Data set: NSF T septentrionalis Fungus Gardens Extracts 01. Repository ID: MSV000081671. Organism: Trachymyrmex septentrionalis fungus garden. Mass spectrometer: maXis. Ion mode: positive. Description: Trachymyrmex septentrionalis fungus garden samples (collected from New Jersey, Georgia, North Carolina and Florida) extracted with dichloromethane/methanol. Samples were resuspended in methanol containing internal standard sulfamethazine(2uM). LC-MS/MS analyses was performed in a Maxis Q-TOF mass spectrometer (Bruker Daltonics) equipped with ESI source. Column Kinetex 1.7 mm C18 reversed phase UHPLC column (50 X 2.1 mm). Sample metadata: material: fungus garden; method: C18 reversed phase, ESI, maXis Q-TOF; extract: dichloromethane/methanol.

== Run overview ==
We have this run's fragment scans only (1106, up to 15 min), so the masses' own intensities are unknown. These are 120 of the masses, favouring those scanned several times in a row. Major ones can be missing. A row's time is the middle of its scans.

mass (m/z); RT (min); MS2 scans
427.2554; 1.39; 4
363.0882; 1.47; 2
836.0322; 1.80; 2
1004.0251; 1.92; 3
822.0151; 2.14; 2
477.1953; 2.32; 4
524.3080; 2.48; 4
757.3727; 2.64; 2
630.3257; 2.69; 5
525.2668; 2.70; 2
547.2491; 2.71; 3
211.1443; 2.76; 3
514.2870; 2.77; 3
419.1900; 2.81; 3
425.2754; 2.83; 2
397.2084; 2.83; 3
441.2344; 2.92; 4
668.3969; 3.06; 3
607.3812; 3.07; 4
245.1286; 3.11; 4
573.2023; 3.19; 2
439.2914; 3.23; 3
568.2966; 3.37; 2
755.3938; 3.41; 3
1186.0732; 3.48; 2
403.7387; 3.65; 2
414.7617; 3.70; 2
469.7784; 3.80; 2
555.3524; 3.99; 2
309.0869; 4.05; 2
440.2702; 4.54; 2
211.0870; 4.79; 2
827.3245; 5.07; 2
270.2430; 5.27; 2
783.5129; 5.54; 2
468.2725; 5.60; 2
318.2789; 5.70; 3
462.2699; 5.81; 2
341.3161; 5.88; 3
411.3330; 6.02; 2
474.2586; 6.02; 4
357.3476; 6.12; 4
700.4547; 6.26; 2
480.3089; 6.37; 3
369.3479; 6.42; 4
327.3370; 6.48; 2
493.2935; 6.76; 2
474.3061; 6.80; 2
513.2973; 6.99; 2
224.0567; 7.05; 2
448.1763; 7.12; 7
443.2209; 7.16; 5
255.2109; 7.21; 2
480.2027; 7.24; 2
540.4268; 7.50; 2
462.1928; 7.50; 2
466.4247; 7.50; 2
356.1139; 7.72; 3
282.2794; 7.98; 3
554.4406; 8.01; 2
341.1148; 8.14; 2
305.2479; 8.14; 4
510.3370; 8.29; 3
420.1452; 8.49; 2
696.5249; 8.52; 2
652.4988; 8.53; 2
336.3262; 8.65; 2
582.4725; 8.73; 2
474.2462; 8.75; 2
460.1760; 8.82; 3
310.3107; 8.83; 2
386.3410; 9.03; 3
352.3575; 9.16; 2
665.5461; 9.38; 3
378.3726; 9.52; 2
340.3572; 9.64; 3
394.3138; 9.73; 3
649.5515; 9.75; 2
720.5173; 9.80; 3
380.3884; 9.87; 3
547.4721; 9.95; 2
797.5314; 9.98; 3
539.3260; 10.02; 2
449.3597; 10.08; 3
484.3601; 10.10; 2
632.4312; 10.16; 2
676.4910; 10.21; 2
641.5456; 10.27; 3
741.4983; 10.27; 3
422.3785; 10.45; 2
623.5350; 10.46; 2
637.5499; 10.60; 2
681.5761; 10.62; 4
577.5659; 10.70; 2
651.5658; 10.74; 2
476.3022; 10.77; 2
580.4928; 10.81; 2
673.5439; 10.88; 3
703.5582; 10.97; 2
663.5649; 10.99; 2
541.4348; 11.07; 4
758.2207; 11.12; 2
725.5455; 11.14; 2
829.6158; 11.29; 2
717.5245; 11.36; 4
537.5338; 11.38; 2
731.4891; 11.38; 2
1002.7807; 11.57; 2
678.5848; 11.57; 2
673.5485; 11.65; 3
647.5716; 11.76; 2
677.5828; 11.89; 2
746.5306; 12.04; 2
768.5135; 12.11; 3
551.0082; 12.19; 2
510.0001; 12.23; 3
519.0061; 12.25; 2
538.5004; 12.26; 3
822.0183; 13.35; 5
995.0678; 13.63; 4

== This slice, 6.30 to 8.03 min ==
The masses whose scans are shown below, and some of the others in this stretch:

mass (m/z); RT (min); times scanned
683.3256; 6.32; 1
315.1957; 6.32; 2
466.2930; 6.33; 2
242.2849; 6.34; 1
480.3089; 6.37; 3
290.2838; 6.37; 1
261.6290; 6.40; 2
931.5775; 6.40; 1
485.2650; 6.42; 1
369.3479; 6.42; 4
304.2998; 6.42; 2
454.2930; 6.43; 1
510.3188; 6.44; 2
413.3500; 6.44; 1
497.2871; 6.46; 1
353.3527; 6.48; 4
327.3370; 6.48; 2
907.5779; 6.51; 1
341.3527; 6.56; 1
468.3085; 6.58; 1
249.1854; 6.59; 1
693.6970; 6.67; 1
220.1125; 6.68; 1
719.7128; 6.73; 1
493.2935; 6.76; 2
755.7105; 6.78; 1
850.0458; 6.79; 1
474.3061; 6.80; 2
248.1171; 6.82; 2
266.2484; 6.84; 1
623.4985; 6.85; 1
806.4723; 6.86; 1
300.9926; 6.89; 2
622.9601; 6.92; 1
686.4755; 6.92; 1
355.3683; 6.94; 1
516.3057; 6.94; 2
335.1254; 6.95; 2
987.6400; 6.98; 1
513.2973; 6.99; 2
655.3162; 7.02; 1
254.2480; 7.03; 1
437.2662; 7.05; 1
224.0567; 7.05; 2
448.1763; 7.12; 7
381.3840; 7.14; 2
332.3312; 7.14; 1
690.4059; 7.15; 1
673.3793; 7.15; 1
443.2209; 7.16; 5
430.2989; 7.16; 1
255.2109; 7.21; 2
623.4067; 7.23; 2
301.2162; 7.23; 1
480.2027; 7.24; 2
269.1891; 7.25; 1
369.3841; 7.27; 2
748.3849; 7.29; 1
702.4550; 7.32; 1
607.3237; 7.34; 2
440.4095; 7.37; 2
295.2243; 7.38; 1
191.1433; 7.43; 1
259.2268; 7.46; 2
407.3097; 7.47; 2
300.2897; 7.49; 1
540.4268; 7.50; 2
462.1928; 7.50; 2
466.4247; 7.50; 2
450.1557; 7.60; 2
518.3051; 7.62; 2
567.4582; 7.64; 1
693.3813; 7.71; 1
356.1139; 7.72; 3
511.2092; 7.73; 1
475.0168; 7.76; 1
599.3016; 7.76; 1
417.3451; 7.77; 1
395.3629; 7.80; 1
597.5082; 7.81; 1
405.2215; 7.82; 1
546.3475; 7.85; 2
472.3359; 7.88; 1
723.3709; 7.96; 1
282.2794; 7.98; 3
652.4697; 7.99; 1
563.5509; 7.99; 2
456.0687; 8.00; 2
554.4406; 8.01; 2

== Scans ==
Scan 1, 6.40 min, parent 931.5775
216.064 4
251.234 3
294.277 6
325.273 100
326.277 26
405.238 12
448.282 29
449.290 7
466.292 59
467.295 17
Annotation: Ion formula probably C44H89N2O14P2+. (p = 0.81). Class: Glycerophospholipids.
Peak formulas, by exact mass:
- 466.292 = C22H45NO7P+
- 448.282 = C22H43NO6P+
- 325.273 = C20H37O3+

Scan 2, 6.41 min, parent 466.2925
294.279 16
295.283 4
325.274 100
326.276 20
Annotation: LPE 17:1, C22H44NO7P, [M+H]+; lysophosphatidylethanolamine by its class-specific fragments.
Peak formulas, by exact mass:
- 325.274 = C20H37O3+ (loss of C2H8NO4P)
- 294.279 = C19H36NO+ (loss of C3H9O6P)

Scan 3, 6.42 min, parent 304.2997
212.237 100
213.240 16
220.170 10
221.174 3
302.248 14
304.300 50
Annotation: The ion is C21H38N+. (p = 0.98). Class: Benzene and substituted derivatives. This scan alone may not settle the call.
Peak formulas, by exact mass:
- 304.300 = C21H38N+ (precursor)
- 212.237 = C14H30N+ (loss of C7H8)

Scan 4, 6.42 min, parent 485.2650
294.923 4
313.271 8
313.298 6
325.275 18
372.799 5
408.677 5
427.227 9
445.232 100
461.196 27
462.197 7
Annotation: Ion formula probably C23H43NaO7P+. Another ion of the same compound would help confirm this. (p = 0.55).
Peak formulas, by exact mass:
- 445.232 = C20H39NaO7P+ (loss of C3H4)
- 325.275 = C20H37O3+ (loss of C3H6NaO4P)

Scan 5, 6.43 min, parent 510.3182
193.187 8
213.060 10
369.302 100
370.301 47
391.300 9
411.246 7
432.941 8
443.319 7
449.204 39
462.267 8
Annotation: The ion is C24H49NO8P+.

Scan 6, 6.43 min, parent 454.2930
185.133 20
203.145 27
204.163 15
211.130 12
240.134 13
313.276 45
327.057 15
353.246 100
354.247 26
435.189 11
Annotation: Tentatively the lipid LPE 16:0 (C21H44NO7P, [M+H]+).

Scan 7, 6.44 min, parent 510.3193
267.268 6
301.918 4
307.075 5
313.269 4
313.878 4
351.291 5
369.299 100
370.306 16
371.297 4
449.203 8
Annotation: The ion is C24H49NO8P+. (p = 0.97). Class: Glycerophospholipids.
Peak formulas, by exact mass:
- 369.299 = C22H41O4+ (loss of C2H8NO4P)
- 351.291 = C22H39O3+
- 267.268 = C18H35O+

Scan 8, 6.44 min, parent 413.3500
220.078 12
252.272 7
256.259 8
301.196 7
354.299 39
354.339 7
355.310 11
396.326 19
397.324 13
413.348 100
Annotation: Ion formula probably C22H45N4O3+. This scan alone may not settle the call.

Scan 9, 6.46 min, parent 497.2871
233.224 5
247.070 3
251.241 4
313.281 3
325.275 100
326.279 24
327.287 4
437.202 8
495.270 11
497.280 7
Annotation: Probably LPG 17:1, C23H45O9P, as [M+H]+. This scan alone may not settle the call. (p = 0.70).
Peak formulas, by exact mass:
- 325.275 = C20H37O3+ (loss of C3H9O6P)

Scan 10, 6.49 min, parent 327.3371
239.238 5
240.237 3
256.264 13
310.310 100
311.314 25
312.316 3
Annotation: Likely formula C20H42N2O ([M+H]+, ion C20H43N2O+). (p = 0.99). Class: Fatty Acyls.
Peak formulas, by exact mass:
- 310.310 = C20H40NO+ (loss of NH3)
- 256.264 = C16H34NO+ (loss of C4H9N)
- 239.238 = C16H31O+ (loss of C4H12N2)

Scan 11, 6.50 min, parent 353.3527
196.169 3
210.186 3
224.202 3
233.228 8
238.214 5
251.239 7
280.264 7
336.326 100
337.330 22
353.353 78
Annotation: Likely formula C22H44N2O ([M+H]+, ion C22H45N2O+). (p = 0.88).
Peak formulas, by exact mass:
- 353.353 = C22H45N2O+ (precursor)
- 336.326 = C22H42NO+ (loss of NH3)
- 280.264 = C18H34NO+ (loss of C4H11N)

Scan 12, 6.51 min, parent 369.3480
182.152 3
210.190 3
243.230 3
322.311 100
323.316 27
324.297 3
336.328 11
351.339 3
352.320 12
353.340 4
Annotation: Ion formula probably C22H45N2O2+. This scan alone may not settle the call. (p = 0.86).
Peak formulas, by exact mass:
- 352.320 = C22H42NO2+ (loss of NH3)
- 322.311 = C21H40NO+ (loss of CH5NO)

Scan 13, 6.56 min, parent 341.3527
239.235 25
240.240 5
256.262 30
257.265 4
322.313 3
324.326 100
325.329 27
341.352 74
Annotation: Ion formula probably C21H45N2O+. This scan alone may not settle the call. (p = 0.73).
Peak formulas, by exact mass:
- 341.352 = C21H45N2O+ (precursor)
- 324.326 = C21H42NO+ (loss of NH3)
- 256.262 = C16H34NO+ (loss of C5H11N)
Chance of each structure for C21H44N2O [M+H]+:
- N-(3-aminopropyl)octadecanamide, CCCCCCCCCCCCCCCCCC(=O)NCCCN, p=11%
- none of these, p=89%

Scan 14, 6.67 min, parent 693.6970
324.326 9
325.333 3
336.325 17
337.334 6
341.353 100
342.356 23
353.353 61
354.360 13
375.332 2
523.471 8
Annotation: Formula candidates: C43H89N4O2+ 0.38.

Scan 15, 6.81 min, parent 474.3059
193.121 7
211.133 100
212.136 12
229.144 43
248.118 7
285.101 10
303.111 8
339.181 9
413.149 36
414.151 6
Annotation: Likely formula C24H40O8 ([M+NH4]+, ion C24H44NO8+). (p = 0.98).
Peak formulas, by exact mass:
- 229.144 = C12H21O4+
- 211.133 = C12H19O3+

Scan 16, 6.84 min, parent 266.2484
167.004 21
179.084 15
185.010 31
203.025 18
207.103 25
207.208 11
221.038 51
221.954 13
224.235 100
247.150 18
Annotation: Ion formula probably C17H32NO+. This scan alone may not settle the call. Much of the strong signal is not assigned to this ion.

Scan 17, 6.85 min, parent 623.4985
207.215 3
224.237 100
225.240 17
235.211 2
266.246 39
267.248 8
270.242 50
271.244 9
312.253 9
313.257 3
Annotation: Ion formula probably C36H67N2O6+. (p = 0.65).
Peak formulas, by exact mass:
- 312.253 = C18H34NO3+
- 270.242 = C16H32NO2+
- 266.246 = C17H32NO+
- 224.237 = C15H30N+

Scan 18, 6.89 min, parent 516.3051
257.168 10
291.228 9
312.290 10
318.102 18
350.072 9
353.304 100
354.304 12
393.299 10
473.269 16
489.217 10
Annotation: Tentatively the lipid LPE 19:1 (C24H48NO7P, [M+Na]+). (p = 0.57).
Peak formulas, by exact mass:
- 393.299 = C22H42NaO4+ (loss of C2H6NO3P)
- 312.290 = C19H38NO2+
- 291.228 = C17H32NaO2+

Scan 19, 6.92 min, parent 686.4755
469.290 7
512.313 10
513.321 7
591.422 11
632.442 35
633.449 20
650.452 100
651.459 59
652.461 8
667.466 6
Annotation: Neutral losses: 2 H2O to 650.452, 3 H2O to 632.442.

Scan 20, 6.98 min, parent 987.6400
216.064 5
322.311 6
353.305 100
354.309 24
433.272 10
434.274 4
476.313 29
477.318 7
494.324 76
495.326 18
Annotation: Comes out with scan 18, and the two masses fit one molecule, C24H48NO7P, as [M+Na]+ there and [2M+H]+ here. The ion is then C48H97N2O14P2+.
Peak formulas, by exact mass:
- 476.313 = C24H47NO6P+
- 353.305 = C22H41O3+
- 322.311 = C21H40NO+
- 216.064 = C5H15NO6P+

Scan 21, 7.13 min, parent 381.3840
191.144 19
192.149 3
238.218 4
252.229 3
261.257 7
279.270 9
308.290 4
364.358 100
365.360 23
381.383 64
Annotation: Likely formula C24H48N2O ([M+H]+, ion C24H49N2O+). (p = 0.94). Class: Fatty Acyls.
Peak formulas, by exact mass:
- 381.383 = C24H49N2O+ (precursor)
- 364.358 = C24H46NO+ (loss of NH3)
- 191.144 = C13H19O+

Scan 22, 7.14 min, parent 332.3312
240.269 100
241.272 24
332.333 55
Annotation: [M]+ of C23H42N: Benzyl-dimethyl-tetradecylammonium, CCCCCCCCCCCCCC[N+](C)(C)Cc1ccccc1, or an isomer much like it. (p = 0.93). Class: Benzene and substituted derivatives.
Peak formulas, by exact mass:
- 332.333 = C23H42N+ (precursor)
- 240.269 = C16H34N+ (loss of C7H8)

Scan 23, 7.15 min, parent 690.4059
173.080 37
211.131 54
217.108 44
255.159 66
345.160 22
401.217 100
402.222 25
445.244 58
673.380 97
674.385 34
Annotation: Likely formula C34H56O13 ([M+NH4]+, ion C34H60NO13+). (p = 0.93).
Peak formulas, by exact mass:
- 673.380 = C34H57O13+ (loss of NH3)
- 445.244 = C22H37O9+
- 401.217 = C20H33O8+
- 255.159 = C14H23O4+
- 173.080 = C8H13O4+

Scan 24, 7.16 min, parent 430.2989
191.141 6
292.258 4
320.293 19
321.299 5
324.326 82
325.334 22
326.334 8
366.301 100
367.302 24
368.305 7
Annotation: Likely formula C23H43NO4S ([M+H]+, ion C23H44NO4S+). (p = 0.93).
Peak formulas, by exact mass:
- 366.301 = C22H40NO3+ (loss of CH4OS)
- 324.326 = C21H42NO+ (loss of C2H2O3S)
- 320.293 = C21H38NO+ (loss of C2H6O3S)

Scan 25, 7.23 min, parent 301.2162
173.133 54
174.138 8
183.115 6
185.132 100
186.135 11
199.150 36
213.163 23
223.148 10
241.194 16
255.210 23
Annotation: Likely formula C20H28O2 ([M+H]+, ion C20H29O2+). (p = 0.97).
Peak formulas, by exact mass:
- 255.210 = C19H27+ (loss of CH2O2)
- 241.194 = C18H25+ (loss of C2H4O2)
- 223.148 = C17H19+
- 213.163 = C16H21+ (loss of C4H8O2)
- 185.132 = C14H17+ (loss of C6H12O2)
- 173.133 = C13H17+ (loss of C7H12O2)
Chance of each structure for C20H28O2 [M+H]+:
- dehydroabietic acid, CC(C)c1ccc2c(c1)CCC1C(C)(C(=O)O)CCCC21C, p=12%
- CC(C)c1ccc2c(c1)CC(O)C1C(C)(C=O)CCCC21C, p=4%
- CC(C)c1ccc2c(c1)CCC1C2(C)CCC(O)C1(C)C=O, p=4%
- none of these, p=80%

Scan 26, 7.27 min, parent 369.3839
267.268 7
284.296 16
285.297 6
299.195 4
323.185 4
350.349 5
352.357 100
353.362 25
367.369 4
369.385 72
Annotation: Likely formula C23H48N2O ([M+H]+, ion C23H49N2O+). (p = 0.92). Class: Fatty Acyls.
Peak formulas, by exact mass:
- 369.385 = C23H49N2O+ (precursor)
- 352.357 = C23H46NO+ (loss of NH3)
- 284.296 = C18H38NO+ (loss of C5H11N)
- 267.268 = C18H35O+ (loss of C5H14N2)

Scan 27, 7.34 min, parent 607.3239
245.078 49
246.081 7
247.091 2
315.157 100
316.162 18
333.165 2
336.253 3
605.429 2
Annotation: The ion is C34H48NaO8+. (p = 0.97). Class: Benzene and substituted derivatives.
Peak formulas, by exact mass:
- 315.157 = C17H24NaO4+
- 245.078 = C12H14NaO4+

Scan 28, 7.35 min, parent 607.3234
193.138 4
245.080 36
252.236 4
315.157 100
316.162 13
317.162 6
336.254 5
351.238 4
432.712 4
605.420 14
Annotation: The ion is C34H48NaO8+. (p = 0.97). Class: Benzene and substituted derivatives.
Peak formulas, by exact mass:
- 351.238 = C17H35O7+
- 315.157 = C17H24NaO4+
- 245.080 = C14H13O4+

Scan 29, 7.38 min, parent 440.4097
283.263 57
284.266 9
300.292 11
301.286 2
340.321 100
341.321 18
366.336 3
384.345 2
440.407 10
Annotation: Likely formula C27H53NO3 ([M+H]+, ion C27H54NO3+). (p = 0.90).
Peak formulas, by exact mass:
- 440.407 = C27H54NO3+ (precursor)
- 341.321 = C25H41+
- 340.321 = C21H42NO2+ (loss of C6H12O)
- 283.263 = C18H35O2+ (loss of C9H19NO)
Chance of each structure for C27H53NO3 [M+H]+:
- CCCCCCCCCCCCCCCC(=O)OCCN1C(C)(C)CC(O)CC1(C)C (in silico), p=20%
- none of these, p=80%

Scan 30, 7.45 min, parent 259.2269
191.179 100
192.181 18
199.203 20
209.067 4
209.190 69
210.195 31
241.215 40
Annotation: Likely formula C15H30O3 ([M+H]+, ion C15H31O3+). (p = 0.97). Class: Fatty Acyls.
Peak formulas, by exact mass:
- 241.215 = C15H29O2+ (loss of H2O)
- 209.190 = C14H25O+
- 191.179 = C14H23+
Chance of each structure for C15H30O3 [M+H]+:
- Methyl 3-hydroxytetradecanoate, CCCCCCCCCCCC(O)CC(=O)OC, p=12%
- methyl 8-hydroxytetradecanoate, CCCCCCC(O)CCCCCCC(=O)OC, p=6%
- methyl 14-hydroxytetradecanoate, COC(=O)CCCCCCCCCCCCCO, p=4%
- methyl 5-hydroxytetradecanoate, CCCCCCCCCC(O)CCCC(=O)OC, p=3%
- none of these, p=75%

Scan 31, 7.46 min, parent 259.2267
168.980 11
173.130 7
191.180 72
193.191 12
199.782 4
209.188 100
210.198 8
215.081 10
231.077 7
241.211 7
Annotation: The ion is C15H31O3+. This scan alone may not settle the call.

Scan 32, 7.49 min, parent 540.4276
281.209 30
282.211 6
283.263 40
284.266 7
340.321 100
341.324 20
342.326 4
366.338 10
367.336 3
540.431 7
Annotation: Likely formula C31H57NO6 ([M+H]+, ion C31H58NO6+). (p = 0.79). Class: Fatty Acyls.
Peak formulas, by exact mass:
- 540.431 = C31H58NO6+ (precursor)
- 340.321 = C21H42NO2+
- 283.263 = C18H35O2+
Chance of each structure for C31H57NO6 [M+H]+:
- CCCCCCCCCCCCCCCC(=O)OCCN1C(C)(C)CC(OC(=O)CCC(=O)O)CC1(C)C (in silico), p=23%
- none of these, p=77%

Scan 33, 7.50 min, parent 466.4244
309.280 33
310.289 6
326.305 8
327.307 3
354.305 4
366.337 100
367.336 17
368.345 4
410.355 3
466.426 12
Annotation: Likely formula C29H55NO3 ([M+H]+, ion C29H56NO3+). (p = 0.83).
Peak formulas, by exact mass:
- 466.426 = C29H56NO3+ (precursor)
- 367.336 = C27H43+
- 366.337 = C23H44NO2+ (loss of C6H12O)
- 326.305 = C20H40NO2+ (loss of C9H16O)
- 309.280 = C20H37O2+ (loss of C9H19NO)
Chance of each structure for C29H55NO3 [M+H]+:
- CCCCCCCCC=CCCCCCCCC(=O)OCCN1C(C)(C)CC(O)CC1(C)C (in silico), p=19%
- none of these, p=81%

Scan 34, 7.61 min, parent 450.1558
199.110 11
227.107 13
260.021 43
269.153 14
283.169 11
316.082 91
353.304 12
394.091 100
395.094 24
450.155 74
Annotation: Ion formula probably C26H28NO2S2+. (p = 0.71).
Peak formulas, by exact mass:
- 450.155 = C26H28NO2S2+ (precursor)
- 394.091 = C22H20NO2S2+ (loss of C4H8)
- 316.082 = C17H18NOS2+ (loss of C9H10O)
- 283.169 = C19H23O2+ (loss of C7H5NS2)
- 269.153 = C18H21O2+ (loss of C8H7NS2)
- 260.021 = C13H10NOS2+ (loss of C13H18O)
- 227.107 = C15H15O2+

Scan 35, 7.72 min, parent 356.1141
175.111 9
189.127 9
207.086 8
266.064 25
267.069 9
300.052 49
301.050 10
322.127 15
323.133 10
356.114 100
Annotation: Likely formula C20H21NOS2 ([M+H]+, ion C20H22NOS2+). (p = 0.85).
Peak formulas, by exact mass:
- 356.114 = C20H22NOS2+ (precursor)
- 323.133 = C20H21NOS+•
- 322.127 = C20H20NOS+ (loss of H2S)
- 300.052 = C16H14NOS2+ (loss of C4H8)
- 266.064 = C16H12NOS+ (loss of C4H10S)
- 189.127 = C13H17O+ (loss of C7H5NS2)
- 175.111 = C12H15O+ (loss of C8H7NS2)

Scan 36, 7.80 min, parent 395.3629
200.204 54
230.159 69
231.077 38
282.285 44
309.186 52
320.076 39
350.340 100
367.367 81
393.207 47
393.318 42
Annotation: Ion formula probably C24H47N2O2+. Much of the strong signal is not assigned to this ion.

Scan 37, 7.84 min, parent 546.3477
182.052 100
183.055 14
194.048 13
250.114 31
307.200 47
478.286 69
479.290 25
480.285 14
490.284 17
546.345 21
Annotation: Neutral losses: C4H8 to 490.284, C5H8 to 478.286.

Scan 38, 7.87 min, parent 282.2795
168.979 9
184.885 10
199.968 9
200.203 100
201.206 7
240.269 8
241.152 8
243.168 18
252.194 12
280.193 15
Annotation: The ion is C18H36NO+. This scan alone may not settle the call. Much of the strong signal is not assigned to this ion.

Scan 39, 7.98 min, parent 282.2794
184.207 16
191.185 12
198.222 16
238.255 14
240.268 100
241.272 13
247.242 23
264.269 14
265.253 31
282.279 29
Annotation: The ion is C18H36NO+. (p = 0.95).
Peak formulas, by exact mass:
- 282.279 = C18H36NO+ (precursor)
- 265.253 = C18H33O+ (loss of NH3)
- 264.269 = C18H34N+ (loss of H2O)
- 247.242 = C18H31+ (loss of H2O + NH3)
- 240.268 = C16H34N+ (loss of C2H2O)
- 198.222 = C13H28N+ (loss of C5H8O)

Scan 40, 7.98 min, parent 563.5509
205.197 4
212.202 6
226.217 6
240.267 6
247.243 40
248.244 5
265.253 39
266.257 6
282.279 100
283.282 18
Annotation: The ion is C36H71N2O2+. (p = 1.00). Class: Fatty Acyls.
Peak formulas, by exact mass:
- 282.279 = C18H36NO+
- 265.253 = C18H33O+
- 247.243 = C18H31+
- 226.217 = C14H28NO+
- 212.202 = C13H26NO+

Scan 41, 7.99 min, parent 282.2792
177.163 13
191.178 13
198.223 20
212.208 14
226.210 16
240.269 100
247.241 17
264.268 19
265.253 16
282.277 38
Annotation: The ion is C18H36NO+. (p = 0.97).
Peak formulas, by exact mass:
- 282.277 = C18H36NO+ (precursor)
- 265.253 = C18H33O+ (loss of NH3)
- 264.268 = C18H34N+ (loss of H2O)
- 247.241 = C18H31+ (loss of H2O + NH3)
- 240.269 = C16H34N+ (loss of C2H2O)

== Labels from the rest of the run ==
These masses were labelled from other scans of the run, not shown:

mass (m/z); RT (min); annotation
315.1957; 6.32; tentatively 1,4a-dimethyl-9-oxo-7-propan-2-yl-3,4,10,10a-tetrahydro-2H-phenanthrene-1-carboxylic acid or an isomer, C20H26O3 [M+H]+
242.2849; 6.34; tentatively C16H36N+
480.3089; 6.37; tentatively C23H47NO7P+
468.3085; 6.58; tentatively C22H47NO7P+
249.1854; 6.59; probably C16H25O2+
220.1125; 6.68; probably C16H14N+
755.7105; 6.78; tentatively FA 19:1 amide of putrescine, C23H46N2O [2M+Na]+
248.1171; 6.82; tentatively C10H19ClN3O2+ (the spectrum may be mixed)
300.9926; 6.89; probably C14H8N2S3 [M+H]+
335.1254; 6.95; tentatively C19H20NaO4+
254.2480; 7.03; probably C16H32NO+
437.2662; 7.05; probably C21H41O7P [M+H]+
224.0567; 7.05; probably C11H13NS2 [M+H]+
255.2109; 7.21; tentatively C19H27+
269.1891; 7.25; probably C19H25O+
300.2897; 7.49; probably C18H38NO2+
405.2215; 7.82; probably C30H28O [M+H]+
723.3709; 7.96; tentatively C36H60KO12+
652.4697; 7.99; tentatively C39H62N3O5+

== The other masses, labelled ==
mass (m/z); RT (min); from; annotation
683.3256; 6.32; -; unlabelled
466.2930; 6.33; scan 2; LPE 17:1, C22H44NO7P [M+H]+
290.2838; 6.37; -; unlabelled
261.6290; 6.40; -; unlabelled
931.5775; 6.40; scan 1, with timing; probably [2M+H]+ of the molecule that gives 466.2930 (LPE 17:1)
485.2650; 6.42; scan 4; tentatively C23H43NaO7P+
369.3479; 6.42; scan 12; tentatively C22H45N2O2+
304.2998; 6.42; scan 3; probably C21H38N+
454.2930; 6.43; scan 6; tentatively LPE 16:0, C21H44NO7P [M+H]+
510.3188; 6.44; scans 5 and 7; probably C24H49NO8P+
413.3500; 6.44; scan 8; tentatively C22H45N4O3+
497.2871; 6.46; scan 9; likely LPG 17:1, C23H45O9P [M+H]+
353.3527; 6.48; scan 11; probably C22H44N2O [M+H]+
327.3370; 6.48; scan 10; probably C20H42N2O [M+H]+
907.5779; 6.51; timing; probably [2M+H]+ of the molecule that gives 454.2930 (tentatively LPE 16:0)
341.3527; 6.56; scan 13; tentatively C21H45N2O+
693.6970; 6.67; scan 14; unlabelled
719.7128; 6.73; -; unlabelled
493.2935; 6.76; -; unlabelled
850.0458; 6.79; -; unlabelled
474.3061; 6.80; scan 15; probably C24H40O8 [M+NH4]+
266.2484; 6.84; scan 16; tentatively C17H32NO+ (the spectrum may be mixed)
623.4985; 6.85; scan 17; tentatively C36H67N2O6+
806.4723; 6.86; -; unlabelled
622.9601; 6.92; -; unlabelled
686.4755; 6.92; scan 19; unlabelled
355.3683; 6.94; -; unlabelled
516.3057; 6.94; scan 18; tentatively LPE 19:1, C24H48NO7P [M+Na]+
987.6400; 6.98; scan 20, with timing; probably [2M+H]+ of the molecule that gives 516.3057 (tentatively LPE 19:1)
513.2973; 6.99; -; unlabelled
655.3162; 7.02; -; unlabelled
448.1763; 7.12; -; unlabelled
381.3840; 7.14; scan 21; probably C24H48N2O [M+H]+
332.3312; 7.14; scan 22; Benzyl-dimethyl-tetradecylammonium or an isomer, C23H42N [M]+, usually a lab contaminant
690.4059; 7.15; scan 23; probably C34H56O13 [M+NH4]+
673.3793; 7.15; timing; probably [M+H]+ of the molecule that gives 690.4059 (C34H56O13)
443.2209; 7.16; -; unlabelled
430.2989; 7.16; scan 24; probably C23H43NO4S [M+H]+
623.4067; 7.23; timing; probably [2M+Na]+ of the molecule that gives 301.2162 (C20H28O2)
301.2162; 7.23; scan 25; probably C20H28O2 [M+H]+
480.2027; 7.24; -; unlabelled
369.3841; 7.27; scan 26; probably C23H48N2O [M+H]+
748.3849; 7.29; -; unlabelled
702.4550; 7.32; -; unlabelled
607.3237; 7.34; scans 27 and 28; C34H48NaO8+
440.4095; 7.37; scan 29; probably C27H53NO3 [M+H]+
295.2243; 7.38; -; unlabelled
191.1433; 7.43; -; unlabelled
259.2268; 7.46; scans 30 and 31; probably C15H30O3 [M+H]+
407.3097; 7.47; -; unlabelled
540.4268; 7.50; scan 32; probably C31H57NO6 [M+H]+
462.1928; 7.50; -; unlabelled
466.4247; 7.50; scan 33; probably C29H55NO3 [M+H]+
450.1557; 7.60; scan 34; tentatively C26H28NO2S2+
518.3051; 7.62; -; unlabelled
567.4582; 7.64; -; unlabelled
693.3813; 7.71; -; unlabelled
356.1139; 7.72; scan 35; probably C20H21NOS2 [M+H]+
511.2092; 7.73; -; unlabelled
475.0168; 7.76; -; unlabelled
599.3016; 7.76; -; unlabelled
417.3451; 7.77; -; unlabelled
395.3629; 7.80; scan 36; tentatively C24H47N2O2+ (the spectrum may be mixed)
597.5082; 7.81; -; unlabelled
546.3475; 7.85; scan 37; unlabelled
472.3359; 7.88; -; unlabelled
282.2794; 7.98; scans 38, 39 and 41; probably C18H36NO+ (the spectrum may be mixed)
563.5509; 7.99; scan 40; C36H71N2O2+
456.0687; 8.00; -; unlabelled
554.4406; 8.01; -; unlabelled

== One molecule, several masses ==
- At 6.33 min, 2 masses probably come from one molecule, LPE 17:1 (C22H44NO7P): 466.2930 [M+H]+ and 931.5775 [2M+H]+.
- At 6.43 min, 2 masses probably come from one molecule, tentatively LPE 16:0 (C21H44NO7P): 454.2930 [M+H]+ and 907.5779 [2M+H]+.
- At 6.94 min, 2 masses probably come from one molecule, tentatively LPE 19:1 (C24H48NO7P): 516.3057 [M+Na]+ and 987.6400 [2M+H]+.
- At 7.15 min, 2 masses probably come from one molecule, C34H56O13: 690.4059 [M+NH4]+ and 673.3793 [M+H]+.
- At 7.23 min, 2 masses probably come from one molecule, C20H28O2: 301.2162 [M+H]+ and 623.4067 [2M+Na]+.